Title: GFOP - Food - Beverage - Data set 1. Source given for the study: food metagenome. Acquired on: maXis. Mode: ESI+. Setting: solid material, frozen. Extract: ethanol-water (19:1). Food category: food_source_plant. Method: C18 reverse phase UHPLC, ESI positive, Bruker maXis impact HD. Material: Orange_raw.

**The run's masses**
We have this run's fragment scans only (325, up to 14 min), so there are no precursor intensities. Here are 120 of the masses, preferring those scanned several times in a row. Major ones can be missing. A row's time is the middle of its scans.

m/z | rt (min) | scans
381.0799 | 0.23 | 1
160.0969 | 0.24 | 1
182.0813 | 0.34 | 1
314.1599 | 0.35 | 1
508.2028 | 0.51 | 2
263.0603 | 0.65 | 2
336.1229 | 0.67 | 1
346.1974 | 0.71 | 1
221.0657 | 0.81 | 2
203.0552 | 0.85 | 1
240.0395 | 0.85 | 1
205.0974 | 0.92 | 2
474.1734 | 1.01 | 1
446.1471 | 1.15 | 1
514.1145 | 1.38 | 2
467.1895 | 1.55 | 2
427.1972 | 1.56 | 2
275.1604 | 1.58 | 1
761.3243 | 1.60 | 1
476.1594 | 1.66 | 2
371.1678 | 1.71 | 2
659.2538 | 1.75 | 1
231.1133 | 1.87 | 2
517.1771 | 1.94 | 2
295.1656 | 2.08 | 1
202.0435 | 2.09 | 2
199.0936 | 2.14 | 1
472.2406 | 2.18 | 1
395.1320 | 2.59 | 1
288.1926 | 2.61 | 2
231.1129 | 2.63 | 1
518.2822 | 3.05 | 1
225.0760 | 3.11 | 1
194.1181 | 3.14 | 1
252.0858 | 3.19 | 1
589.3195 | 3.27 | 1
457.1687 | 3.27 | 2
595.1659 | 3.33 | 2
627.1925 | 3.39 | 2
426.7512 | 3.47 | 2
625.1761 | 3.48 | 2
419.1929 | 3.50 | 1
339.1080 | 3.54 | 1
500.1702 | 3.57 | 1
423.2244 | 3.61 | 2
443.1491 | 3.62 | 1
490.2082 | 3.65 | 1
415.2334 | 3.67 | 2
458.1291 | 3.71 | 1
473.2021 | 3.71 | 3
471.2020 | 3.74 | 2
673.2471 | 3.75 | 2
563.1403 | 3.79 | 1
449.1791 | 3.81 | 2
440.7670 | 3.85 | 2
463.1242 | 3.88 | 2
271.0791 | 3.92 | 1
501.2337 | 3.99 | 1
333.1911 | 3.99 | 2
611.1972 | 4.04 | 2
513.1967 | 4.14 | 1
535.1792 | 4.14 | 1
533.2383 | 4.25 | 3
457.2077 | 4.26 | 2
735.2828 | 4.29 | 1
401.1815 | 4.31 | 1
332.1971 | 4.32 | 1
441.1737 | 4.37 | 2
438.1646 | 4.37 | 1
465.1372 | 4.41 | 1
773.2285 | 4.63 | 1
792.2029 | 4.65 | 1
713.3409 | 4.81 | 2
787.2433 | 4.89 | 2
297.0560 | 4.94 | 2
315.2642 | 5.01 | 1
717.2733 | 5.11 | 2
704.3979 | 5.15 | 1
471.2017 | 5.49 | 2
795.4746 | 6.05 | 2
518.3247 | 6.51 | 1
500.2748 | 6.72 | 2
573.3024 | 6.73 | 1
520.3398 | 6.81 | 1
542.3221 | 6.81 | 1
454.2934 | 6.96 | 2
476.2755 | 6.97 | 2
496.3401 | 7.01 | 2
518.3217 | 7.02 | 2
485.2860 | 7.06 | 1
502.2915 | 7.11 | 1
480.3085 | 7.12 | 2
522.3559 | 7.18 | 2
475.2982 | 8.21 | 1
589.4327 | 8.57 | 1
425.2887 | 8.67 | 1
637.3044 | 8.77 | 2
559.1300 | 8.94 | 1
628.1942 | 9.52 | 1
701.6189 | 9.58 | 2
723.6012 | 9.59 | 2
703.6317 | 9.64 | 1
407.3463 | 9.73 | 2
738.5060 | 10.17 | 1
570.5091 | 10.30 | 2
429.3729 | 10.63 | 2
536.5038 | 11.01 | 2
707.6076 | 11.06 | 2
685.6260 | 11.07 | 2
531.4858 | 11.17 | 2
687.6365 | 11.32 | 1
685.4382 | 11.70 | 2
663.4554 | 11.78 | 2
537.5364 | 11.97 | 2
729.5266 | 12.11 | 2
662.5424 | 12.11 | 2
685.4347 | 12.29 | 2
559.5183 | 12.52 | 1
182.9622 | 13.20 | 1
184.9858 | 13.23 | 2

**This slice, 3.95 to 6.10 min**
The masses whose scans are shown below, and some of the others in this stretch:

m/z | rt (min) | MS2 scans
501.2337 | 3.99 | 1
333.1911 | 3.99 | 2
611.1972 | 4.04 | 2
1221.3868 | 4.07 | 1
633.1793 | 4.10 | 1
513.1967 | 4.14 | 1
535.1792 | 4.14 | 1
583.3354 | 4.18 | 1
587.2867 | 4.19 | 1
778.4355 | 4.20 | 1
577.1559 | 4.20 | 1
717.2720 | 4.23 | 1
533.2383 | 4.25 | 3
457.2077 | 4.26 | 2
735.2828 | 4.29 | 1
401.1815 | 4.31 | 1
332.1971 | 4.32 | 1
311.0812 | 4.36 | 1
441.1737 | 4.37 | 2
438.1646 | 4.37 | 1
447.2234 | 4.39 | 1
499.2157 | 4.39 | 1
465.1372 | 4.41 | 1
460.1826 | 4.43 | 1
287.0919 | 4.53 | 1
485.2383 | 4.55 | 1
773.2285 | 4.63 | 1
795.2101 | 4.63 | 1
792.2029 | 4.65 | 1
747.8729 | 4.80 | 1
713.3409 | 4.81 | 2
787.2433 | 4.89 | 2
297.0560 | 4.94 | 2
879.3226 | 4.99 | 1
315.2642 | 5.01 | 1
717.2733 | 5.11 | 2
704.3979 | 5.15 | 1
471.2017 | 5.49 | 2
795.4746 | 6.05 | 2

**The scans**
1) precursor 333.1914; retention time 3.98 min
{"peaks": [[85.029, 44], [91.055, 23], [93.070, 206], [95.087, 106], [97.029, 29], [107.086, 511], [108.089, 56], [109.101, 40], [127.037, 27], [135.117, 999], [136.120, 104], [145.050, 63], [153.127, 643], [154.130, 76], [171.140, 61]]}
Fragment formulas: 153.127 C10H17O+, 135.117 C10H15+, 107.086 C8H11+, 93.070 C7H9+. Likely formula C16H28O7 ([M+H]+, ion C16H29O7+). Confidence 0.89. Class: Prenol lipids.

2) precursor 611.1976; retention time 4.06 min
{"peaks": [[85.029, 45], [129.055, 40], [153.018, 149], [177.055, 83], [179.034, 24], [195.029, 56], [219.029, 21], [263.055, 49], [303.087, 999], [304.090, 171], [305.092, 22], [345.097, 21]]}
Fragment formulas: 303.087 C16H15O6+, 195.029 C9H7O5+, 177.055 C10H9O3+, 153.018 C7H5O4+. [M+H]+ of C28H34O15; a weak lead is Hesperidin, COc1ccc(C2CC(=O)c3c(O)cc(OC4OC(COC5OC(C)C(O)C(O)C5O)C(O)C(O)C4O)cc3O2)cc1O or something close to it. Confidence 0.52. Class: Flavonoids.

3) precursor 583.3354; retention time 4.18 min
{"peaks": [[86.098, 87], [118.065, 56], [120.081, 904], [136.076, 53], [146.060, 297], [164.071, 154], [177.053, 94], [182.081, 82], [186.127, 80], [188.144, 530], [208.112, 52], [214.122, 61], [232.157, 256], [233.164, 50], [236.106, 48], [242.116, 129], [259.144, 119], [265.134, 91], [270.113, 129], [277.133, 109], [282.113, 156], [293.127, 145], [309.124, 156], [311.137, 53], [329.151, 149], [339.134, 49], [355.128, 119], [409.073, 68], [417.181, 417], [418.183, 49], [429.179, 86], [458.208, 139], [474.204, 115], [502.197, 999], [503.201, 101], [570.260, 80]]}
Small ions: 136.076 C8H10NO+, 120.081 C8H10N+, 118.065 C8H8N+.

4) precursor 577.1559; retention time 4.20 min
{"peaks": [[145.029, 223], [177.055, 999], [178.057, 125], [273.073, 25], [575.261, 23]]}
Best ion formula, uncertain: C27H29O14+. Confidence 0.63.

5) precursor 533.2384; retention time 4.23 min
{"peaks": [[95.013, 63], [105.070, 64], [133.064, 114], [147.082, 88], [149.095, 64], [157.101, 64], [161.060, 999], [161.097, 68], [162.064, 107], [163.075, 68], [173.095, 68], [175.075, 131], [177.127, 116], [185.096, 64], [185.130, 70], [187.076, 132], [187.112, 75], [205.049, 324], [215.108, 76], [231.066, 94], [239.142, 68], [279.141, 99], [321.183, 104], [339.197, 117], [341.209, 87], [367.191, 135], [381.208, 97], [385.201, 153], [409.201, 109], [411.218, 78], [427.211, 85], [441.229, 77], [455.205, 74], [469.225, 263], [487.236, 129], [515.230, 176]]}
Assigned product ions: 515.230 C28H35O9+, 469.225 C27H33O7+, 385.201 C23H29O5+, 367.191 C23H27O4+, 205.049 C11H9O4+, 161.060 C10H9O2+. Likely formula C28H36O10 ([M+H]+, ion C28H37O10+). Confidence 0.97.
Ranked candidates for C28H36O10 [M+H]+: Nomilinic acid, CC(=O)OC(CC(=O)O)C1(C)C(C(C)(C)O)CC(=O)C2(C)C1CCC1(C)C(c3ccoc3)OC(=O)C3OC312 (0.41) | CC(=O)OC1CC(=O)OCC12C(C(C)(C)O)CC(O)C1(C)C2CCC2(C)C(c3ccoc3)OC(=O)C3OC321 (0.03) | CC(=O)OC1CC2C(C)(C)OC(=O)CC(O)C2(C)C2C(O)CC3(C)C(c4ccoc4)OC(=O)C4OC43C12C (0.03) | CC(=O)OC1CC(=O)OC(C)(C)C2C(O)C(O)C3(C)C(CCC4(C)C(c5ccoc5)OC(=O)C5OC543)C12C (in silico) (0.03) | CC(=O)OC(C)(C)C1C(=O)CC2(C)C(CCC3(C)C(c4ccoc4)OC(=O)C4OC432)C1(C)C(O)CC(=O)O (0.03) | not listed (0.47)

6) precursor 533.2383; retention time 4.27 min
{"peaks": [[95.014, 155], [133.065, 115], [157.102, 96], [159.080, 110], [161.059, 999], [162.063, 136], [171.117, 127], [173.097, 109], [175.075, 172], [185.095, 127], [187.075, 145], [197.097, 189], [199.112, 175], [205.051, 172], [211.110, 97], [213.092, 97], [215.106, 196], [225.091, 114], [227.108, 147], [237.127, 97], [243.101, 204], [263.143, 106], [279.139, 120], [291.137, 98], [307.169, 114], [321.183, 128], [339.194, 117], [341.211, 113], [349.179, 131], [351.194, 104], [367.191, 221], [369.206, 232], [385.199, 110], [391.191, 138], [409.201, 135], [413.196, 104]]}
Fragments: 369.206 C23H29O4+, 161.059 C10H9O2+. [M+H]+ of C28H36O10; a weak lead is Nomilinic acid, CC(=O)OC(CC(=O)O)C1(C)C(C(C)(C)O)CC(=O)C2(C)C1CCC1(C)C(c3ccoc3)OC(=O)C3OC312 or something close to it. Confidence 0.51.
Ranked candidates for C28H36O10 [M+H]+: Nomilinic acid, CC(=O)OC(CC(=O)O)C1(C)C(C(C)(C)O)CC(=O)C2(C)C1CCC1(C)C(c3ccoc3)OC(=O)C3OC312 (0.46) | CC(=O)OC(C)(C)C1C(=O)CC2(C)C(CCC3(C)C(c4ccoc4)OC(=O)C4OC432)C1(C)C(O)CC(=O)O (0.06) | CC(=O)OC1CC2C(C)(C)OC(=O)CC(O)C2(C)C2C(O)CC3(C)C(c4ccoc4)OC(=O)C4OC43C12C (0.05) | not listed (0.43)

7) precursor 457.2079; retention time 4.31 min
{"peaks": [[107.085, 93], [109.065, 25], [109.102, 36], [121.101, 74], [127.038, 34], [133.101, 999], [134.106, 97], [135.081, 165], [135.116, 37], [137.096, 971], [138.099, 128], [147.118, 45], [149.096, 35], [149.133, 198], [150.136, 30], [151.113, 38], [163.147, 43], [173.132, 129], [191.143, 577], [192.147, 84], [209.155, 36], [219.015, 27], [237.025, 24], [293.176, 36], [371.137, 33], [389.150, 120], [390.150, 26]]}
Fragments: 191.143 C13H19O+, 173.132 C13H17+, 149.133 C11H17+, 137.096 C9H13O+, 135.081 C9H11O+, 133.101 C10H13+. Likely formula C22H32O10 ([M+H]+, ion C22H33O10+). Confidence 0.95. Class: Fatty Acyls.
Ranked candidates for C22H32O10 [M+H]+: CC1=CC(=O)CC(C)(C)C1C=CC(C)OC1OC(COC(=O)CC(=O)O)C(O)C(O)C1O (in silico) (0.21) | not listed (0.79)

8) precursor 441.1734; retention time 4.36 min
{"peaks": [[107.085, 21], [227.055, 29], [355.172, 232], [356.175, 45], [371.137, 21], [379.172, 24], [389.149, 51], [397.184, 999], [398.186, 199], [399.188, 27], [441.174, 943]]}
Likely formula C19H30O10 ([M+Na]+, ion C19H30NaO10+). Confidence 0.92.

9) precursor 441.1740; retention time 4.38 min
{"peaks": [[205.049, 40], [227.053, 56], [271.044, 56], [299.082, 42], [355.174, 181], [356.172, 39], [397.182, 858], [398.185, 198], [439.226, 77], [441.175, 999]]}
Precursor loses C3H2O3 to 355.174. Assigned ions: 355.174 C16H28NaO7+, 271.044 C9H12NaO8+, 227.053 C8H12NaO6+. Likely formula C19H30O10 ([M+Na]+, ion C19H30NaO10+).

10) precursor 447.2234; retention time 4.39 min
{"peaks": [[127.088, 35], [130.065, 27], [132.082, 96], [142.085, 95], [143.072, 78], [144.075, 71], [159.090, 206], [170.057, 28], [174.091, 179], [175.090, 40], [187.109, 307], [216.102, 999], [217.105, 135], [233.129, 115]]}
Best ion formula, uncertain: C21H35O10+. This ion alone may not settle the call. Some main peaks are unassigned, so the spectrum may be mixed.

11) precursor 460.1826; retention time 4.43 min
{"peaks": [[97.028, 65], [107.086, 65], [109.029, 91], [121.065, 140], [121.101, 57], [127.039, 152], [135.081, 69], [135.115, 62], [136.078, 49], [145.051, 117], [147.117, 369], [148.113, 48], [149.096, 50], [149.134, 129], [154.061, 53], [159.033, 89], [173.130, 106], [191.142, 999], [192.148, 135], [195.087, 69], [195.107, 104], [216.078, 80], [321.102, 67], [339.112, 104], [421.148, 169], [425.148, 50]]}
Best ion formula, uncertain: C20H30NO11+. This ion alone may not settle the call. Confidence 0.57.

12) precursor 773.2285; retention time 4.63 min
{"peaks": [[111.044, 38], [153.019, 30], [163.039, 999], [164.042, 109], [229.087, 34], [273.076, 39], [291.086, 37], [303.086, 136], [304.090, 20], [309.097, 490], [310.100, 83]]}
Fragments: 309.097 C15H17O7+, 163.039 C9H7O3+. [M+H]+ of C37H40O18; a weak lead is COc1ccc(C2CC(=O)c3c(O)cc(OC4OC(COC5OC(C)C(O)C(O)C5O)C(O)C(OC(=O)C=Cc5ccc(O)c(O)c5)C4O)cc3O2)cc1O or something close to it. Confidence 0.51.

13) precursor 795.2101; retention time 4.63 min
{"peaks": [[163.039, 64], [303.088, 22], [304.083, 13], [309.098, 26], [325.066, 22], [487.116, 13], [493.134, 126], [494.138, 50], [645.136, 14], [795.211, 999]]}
Comes out with scan 12, and together they fit one molecule, C37H40O18, as [M+H]+ there and [M+Na]+ here. [M+Na]+ of C37H40O18; a weak lead is COc1ccc(C2CC(=O)c3c(O)cc(OC4OC(COC5OC(C)C(O)C(O)C5O)C(O)C(OC(=O)C=Cc5ccc(O)c(O)c5)C4O)cc3O2)cc1O or something close to it. This ion alone may not settle the call. Confidence 0.50.

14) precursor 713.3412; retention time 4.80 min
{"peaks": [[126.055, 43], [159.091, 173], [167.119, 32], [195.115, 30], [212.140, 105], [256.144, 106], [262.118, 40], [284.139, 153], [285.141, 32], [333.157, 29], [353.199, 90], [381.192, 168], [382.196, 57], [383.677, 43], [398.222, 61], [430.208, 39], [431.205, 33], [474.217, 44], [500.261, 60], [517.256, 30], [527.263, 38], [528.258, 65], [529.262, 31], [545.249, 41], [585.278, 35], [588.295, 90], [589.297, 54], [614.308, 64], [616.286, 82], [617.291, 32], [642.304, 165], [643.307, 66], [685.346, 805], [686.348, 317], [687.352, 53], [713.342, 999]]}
Fragment formulas: 685.346 C36H45N8O6+, 159.091 C10H11N2+. Likely formula C37H44N8O7 ([M+H]+, ion C37H45N8O7+). Confidence 0.98. Class: Carboxylic acids and derivatives.
Ranked candidates for C37H44N8O7 [M+H]+: CC1NC(=O)CNC(=O)CNC(=O)C(Cc2ccccc2)NC(=O)C(Cc2c[nH]c3ccccc23)NC(=O)C2CCCN2C(=O)C2CCCN2C1=O (in silico) (0.21) | not listed (0.79)

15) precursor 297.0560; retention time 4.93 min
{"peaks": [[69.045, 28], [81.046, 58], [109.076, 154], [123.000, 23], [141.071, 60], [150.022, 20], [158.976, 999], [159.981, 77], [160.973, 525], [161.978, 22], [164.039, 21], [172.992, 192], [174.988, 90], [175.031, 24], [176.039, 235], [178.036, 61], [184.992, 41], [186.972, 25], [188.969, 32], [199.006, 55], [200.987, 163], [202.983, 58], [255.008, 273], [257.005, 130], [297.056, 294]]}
Peaks explained: 255.008 C11H9Cl2N2O+, 172.992 C8H7Cl2+, 158.976 C7H5Cl2+. [M+H]+, C14H14Cl2N2O, C=CCOC(Cn1ccnc1)c1ccc(Cl)cc1Cl, imazalil [level 2]. Compound class: Benzene and substituted derivatives.

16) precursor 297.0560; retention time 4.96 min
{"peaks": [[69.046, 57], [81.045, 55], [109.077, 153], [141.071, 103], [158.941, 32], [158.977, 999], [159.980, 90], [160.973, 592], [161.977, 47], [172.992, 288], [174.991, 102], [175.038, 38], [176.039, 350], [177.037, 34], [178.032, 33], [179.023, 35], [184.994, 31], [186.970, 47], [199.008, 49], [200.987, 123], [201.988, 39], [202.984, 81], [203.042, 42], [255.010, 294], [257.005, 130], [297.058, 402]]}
Fragments: 255.010 C11H9Cl2N2O+, 158.977 C7H5Cl2+. imazalil, C=CCOC(Cn1ccnc1)c1ccc(Cl)cc1Cl; C14H14Cl2N2O, [M+H]+. No standard was run. Confidence 1.00. Class: Benzene and substituted derivatives.
Ranked candidates for C14H14Cl2N2O [M+H]+: imazalil, C=CCOC(Cn1ccnc1)c1ccc(Cl)cc1Cl (1.00) | not listed (0.00)

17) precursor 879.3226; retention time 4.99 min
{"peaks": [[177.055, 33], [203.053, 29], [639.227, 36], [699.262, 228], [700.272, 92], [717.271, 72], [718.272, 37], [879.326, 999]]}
Precursor loses C6H10O5 to 717.271, C6H12O6 to 699.262.

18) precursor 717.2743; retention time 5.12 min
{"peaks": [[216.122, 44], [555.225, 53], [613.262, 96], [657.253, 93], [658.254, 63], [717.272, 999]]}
Precursor loses C2H4O2 to 657.253. Likely formula C34H46O15 ([M+Na]+, ion C34H46NaO15+). Confidence 0.82.
Ranked candidates for C34H46O15 [M+Na]+: Nomilin glucoside, CC(=O)OC1CC(=O)OC(C)(C)C2CC(=O)C3(C)C(CCC(C)(C(OC4OC(CO)C(O)C(O)C4O)c4ccoc4)C34OC4C(=O)O)C12C (0.43) | CC(=O)OC(CC(=O)O)C1(C)C(C(C)(C)OC2OC(CO)C(O)C(O)C2O)CC(=O)C2(C)C1CCC1(C)C(c3ccoc3)OC(=O)C3OC312 (0.13) | Nomilin 17-glucopyranoside, COC1OC(OC(c2ccoc2)C2(C)CCC3C4(C)C(OC(C)=O)CC(=O)OC(C)(C)C4CC(=O)C3(C)C23OC3C(=O)O)C(O)C(O)C1O (0.06) | not listed (0.38)

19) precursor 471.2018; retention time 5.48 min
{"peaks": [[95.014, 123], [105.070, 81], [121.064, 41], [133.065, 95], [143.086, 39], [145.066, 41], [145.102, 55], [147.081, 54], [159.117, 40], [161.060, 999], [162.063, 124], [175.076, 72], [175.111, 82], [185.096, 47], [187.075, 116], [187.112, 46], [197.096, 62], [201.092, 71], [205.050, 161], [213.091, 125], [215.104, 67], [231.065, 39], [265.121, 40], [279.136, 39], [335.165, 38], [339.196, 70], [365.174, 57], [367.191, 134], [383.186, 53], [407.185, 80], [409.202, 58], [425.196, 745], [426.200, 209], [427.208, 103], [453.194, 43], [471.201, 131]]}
Assigned product ions: 425.196 C25H29O6+, 161.060 C10H9O2+. Level 3: C26H30O8 | [M+H]+ | Limonin or isomer | CC1(C)OC2CC(=O)OCC23C1CC(=O)C1(C)C3CCC2(C)C(c3ccoc3)OC(=O)C3OC321. Belongs to Lipids and lipid-like molecules > Prenol lipids.

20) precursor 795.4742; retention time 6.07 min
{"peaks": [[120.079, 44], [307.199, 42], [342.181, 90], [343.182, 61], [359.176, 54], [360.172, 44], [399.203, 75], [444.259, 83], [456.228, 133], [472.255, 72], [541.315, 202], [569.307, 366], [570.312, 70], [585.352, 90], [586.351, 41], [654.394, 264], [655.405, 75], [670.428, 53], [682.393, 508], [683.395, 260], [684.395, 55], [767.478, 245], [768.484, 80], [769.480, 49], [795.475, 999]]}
Peaks explained: 682.393 C35H52N7O7+, 569.307 C24H41N8O8+. Likely formula C41H62N8O8 ([M+H]+, ion C41H63N8O8+). Confidence 0.98. Class: Carboxylic acids and derivatives.
Ranked candidates for C41H62N8O8 [M+H]+: CC(C)CC1N=C(O)C(CC(C)C)N=C(O)C(CC(C)C)N=C(O)CN=C(O)CN=C(O)C(Cc2ccccc2)N=C(O)C2CCCN2C(=O)C2CCCN2C1=O (0.20) | CCC(C)C1N=C(O)C(CC(C)C)N=C(O)C(CC(C)C)N=C(O)CN=C(O)CN=C(O)C(Cc2ccccc2)N=C(O)C2CCCN2C(=O)C2CCCN2C1=O (in silico) (0.05) | CCC(C)C1N=C(O)C(CC(C)C)N=C(O)CN=C(O)CN=C(O)C(Cc2ccccc2)N=C(O)C2CCCN2C(=O)C2CCCN2C(=O)C(CC(C)C)N=C1O (in silico) (0.05) | CCC(C)C1N=C(O)CN=C(O)CN=C(O)C(Cc2ccccc2)N=C(O)C2CCCN2C(=O)C2CCCN2C(=O)C(CC(C)C)N=C(O)C(CC(C)C)N=C1O (in silico) (0.03) | not listed (0.67)

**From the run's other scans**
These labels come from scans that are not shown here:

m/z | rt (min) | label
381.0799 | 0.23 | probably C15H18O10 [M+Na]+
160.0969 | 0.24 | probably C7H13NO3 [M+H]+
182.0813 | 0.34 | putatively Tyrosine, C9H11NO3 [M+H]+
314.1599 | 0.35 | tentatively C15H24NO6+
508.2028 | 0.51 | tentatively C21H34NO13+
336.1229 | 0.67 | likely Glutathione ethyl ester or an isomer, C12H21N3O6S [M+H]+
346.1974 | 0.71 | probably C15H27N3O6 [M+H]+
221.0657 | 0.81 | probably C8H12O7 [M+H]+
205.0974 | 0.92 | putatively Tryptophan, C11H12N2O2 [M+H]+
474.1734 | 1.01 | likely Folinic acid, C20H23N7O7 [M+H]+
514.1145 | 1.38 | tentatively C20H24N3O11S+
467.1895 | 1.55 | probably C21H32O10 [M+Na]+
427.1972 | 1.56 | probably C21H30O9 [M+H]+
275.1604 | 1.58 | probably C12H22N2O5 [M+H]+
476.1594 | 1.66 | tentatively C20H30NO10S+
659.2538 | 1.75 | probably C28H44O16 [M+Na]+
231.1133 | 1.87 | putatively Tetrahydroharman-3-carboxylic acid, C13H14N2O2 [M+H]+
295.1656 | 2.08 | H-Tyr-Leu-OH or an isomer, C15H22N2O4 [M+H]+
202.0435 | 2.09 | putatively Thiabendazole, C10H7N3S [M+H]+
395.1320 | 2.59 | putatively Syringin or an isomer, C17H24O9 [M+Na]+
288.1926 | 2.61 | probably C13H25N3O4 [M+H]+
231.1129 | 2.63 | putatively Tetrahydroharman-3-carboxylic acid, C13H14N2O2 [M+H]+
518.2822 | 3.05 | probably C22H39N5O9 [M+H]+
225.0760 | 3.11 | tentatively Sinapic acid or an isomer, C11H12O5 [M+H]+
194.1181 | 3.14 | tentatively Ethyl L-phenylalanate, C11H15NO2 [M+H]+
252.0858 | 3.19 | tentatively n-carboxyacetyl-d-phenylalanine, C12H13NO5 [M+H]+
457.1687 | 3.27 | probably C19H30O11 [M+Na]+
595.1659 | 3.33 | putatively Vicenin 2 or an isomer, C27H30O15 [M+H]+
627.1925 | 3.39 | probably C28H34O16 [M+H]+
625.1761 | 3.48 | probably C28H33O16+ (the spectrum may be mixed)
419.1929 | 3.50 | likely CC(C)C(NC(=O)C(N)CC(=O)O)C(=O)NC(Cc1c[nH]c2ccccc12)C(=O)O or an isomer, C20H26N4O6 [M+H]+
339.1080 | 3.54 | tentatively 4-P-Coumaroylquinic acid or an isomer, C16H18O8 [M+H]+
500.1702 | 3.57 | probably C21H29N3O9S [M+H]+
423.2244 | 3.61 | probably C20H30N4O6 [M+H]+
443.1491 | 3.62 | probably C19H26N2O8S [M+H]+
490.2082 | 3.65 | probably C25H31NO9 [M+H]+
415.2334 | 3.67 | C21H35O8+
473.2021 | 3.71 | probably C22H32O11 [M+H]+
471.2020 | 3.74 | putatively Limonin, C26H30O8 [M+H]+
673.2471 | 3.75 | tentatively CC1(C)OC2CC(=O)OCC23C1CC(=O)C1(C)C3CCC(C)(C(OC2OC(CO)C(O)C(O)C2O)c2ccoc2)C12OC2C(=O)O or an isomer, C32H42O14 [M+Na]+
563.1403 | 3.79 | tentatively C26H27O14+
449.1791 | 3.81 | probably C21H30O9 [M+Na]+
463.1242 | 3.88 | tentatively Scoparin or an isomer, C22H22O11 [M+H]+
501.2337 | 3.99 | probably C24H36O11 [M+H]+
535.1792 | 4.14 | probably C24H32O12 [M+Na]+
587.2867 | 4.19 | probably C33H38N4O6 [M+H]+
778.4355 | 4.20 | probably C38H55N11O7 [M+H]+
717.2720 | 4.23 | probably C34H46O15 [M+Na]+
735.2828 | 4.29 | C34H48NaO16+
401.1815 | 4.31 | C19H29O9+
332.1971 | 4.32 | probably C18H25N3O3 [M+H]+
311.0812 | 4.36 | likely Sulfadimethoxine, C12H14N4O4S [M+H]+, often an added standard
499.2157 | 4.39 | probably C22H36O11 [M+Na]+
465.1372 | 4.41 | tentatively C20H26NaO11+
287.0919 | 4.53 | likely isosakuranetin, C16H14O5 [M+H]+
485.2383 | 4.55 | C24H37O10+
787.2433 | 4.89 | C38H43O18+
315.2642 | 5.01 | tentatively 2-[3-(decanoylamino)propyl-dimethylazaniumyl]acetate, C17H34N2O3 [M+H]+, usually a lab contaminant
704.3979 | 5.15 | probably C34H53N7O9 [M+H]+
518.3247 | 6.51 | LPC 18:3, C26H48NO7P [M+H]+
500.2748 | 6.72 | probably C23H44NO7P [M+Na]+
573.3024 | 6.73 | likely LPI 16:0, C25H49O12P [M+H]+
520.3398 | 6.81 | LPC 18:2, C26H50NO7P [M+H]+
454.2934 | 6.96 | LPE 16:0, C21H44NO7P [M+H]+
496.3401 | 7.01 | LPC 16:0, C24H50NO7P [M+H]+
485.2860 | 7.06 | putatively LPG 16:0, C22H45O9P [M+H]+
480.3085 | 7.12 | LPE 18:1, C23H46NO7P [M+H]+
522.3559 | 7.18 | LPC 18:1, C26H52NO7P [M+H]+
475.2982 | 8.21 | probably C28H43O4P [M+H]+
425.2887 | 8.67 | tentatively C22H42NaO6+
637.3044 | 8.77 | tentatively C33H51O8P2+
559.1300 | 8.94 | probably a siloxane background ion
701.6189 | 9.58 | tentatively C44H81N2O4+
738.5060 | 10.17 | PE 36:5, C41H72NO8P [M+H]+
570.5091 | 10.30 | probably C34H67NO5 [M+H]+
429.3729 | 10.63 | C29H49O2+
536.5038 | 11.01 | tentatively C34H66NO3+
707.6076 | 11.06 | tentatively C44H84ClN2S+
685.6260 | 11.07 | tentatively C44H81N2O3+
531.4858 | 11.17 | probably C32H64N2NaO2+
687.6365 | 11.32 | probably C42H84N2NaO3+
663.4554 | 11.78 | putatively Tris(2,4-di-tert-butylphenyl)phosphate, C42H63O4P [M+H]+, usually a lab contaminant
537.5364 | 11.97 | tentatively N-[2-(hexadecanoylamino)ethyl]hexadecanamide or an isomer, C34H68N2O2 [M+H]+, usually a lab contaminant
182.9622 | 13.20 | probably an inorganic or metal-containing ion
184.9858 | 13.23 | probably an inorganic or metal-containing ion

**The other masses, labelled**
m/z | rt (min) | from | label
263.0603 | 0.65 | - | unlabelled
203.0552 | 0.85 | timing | probably [M+H-H2O]+ of the molecule that gives 221.0657 (C8H12O7)
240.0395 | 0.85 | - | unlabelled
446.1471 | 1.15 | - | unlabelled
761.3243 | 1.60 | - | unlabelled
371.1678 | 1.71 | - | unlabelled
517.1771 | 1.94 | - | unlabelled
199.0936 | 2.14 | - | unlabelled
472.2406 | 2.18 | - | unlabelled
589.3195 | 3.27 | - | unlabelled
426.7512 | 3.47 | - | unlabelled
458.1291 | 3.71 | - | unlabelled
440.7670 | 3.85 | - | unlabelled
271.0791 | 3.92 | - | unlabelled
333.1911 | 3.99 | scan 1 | probably C16H28O7 [M+H]+
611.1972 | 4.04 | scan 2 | tentatively Hesperidin or an isomer, C28H34O15 [M+H]+
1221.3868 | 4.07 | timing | probably [2M+H]+ of the molecule that gives 611.1972 (tentatively Hesperidin or an isomer)
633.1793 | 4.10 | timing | probably [M+Na]+ of the molecule that gives 611.1972 (tentatively Hesperidin or an isomer)
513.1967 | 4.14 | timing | probably [M+H]+ of the molecule that gives 535.1792 (C24H32O12)
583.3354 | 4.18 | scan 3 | unlabelled
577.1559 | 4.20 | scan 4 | tentatively C27H29O14+
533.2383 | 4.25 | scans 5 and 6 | tentatively Nomilinic acid or an isomer, C28H36O10 [M+H]+
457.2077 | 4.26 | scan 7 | probably C22H32O10 [M+H]+
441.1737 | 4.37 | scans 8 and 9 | probably C19H30O10 [M+Na]+
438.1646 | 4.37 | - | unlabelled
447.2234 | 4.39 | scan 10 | tentatively C21H35O10+ (the spectrum may be mixed)
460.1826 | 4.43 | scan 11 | tentatively C20H30NO11+
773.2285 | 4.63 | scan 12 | tentatively COc1ccc(C2CC(=O)c3c(O)cc(OC4OC(COC5OC(C)C(O)C(O)C5O)C(O)C(OC(=O)C=Cc5ccc(O)c(O)c5)C4O)cc3O2)cc1O or an isomer, C37H40O18 [M+H]+
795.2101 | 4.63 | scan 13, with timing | probably [M+Na]+ of the molecule that gives 773.2285 (C37H40O18)
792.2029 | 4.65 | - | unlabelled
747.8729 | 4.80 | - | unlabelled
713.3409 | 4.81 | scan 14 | probably C37H44N8O7 [M+H]+
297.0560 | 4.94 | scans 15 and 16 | putatively imazalil, C14H14Cl2N2O [M+H]+
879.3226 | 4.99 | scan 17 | unlabelled
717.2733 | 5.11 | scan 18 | probably C34H46O15 [M+Na]+
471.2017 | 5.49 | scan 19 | tentatively Limonin or an isomer, C26H30O8 [M+H]+
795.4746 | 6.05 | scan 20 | probably C41H62N8O8 [M+H]+
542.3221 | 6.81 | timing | probably [M+Na]+ of the molecule that gives 520.3398 (LPC 18:2)
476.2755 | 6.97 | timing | probably [M+Na]+ of the molecule that gives 454.2934 (LPE 16:0)
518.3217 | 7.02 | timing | probably [M+Na]+ of the molecule that gives 496.3401 (LPC 16:0)
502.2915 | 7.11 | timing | probably [M+Na]+ of the molecule that gives 480.3085 (LPE 18:1)
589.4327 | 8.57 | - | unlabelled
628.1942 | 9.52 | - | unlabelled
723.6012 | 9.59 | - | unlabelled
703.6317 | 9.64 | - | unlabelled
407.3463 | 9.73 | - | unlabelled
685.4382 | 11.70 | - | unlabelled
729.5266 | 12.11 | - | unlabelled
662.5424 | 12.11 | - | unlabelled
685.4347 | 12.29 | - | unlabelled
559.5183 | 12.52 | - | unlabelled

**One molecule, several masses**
- At 0.81 min, 2 masses probably come from one molecule, C8H12O7: 221.0657 [M+H]+ and 203.0552 [M+H-H2O]+.
- At 4.04 min, 3 masses probably come from one molecule, tentatively Hesperidin or an isomer (C28H34O15): 611.1972 [M+H]+, 633.1793 [M+Na]+ and 1221.3868 [2M+H]+.
- At 4.14 min, 2 masses probably come from one molecule, C24H32O12: 535.1792 [M+Na]+ and 513.1967 [M+H]+.
- At 4.63 min, 2 masses probably come from one molecule, tentatively COc1ccc(C2CC(=O)c3c(O)cc(OC4OC(COC5OC(C)C(O)C(O)C5O)C(O)C(OC(=O)C=Cc5ccc(O)c(O)c5)C4O)cc3O2)cc1O or an isomer (C37H40O18): 773.2285 [M+H]+ and 795.2101 [M+Na]+.
- At 6.81 min, 2 masses probably come from one molecule, LPC 18:2 (C26H50NO7P): 520.3398 [M+H]+ and 542.3221 [M+Na]+.
- At 6.96 min, 2 masses probably come from one molecule, LPE 16:0 (C21H44NO7P): 454.2934 [M+H]+ and 476.2755 [M+Na]+.
- At 7.01 min, 2 masses probably come from one molecule, LPC 16:0 (C24H50NO7P): 496.3401 [M+H]+ and 518.3217 [M+Na]+.
- At 7.12 min, 2 masses probably come from one molecule, LPE 18:1 (C23H46NO7P): 480.3085 [M+H]+ and 502.2915 [M+Na]+.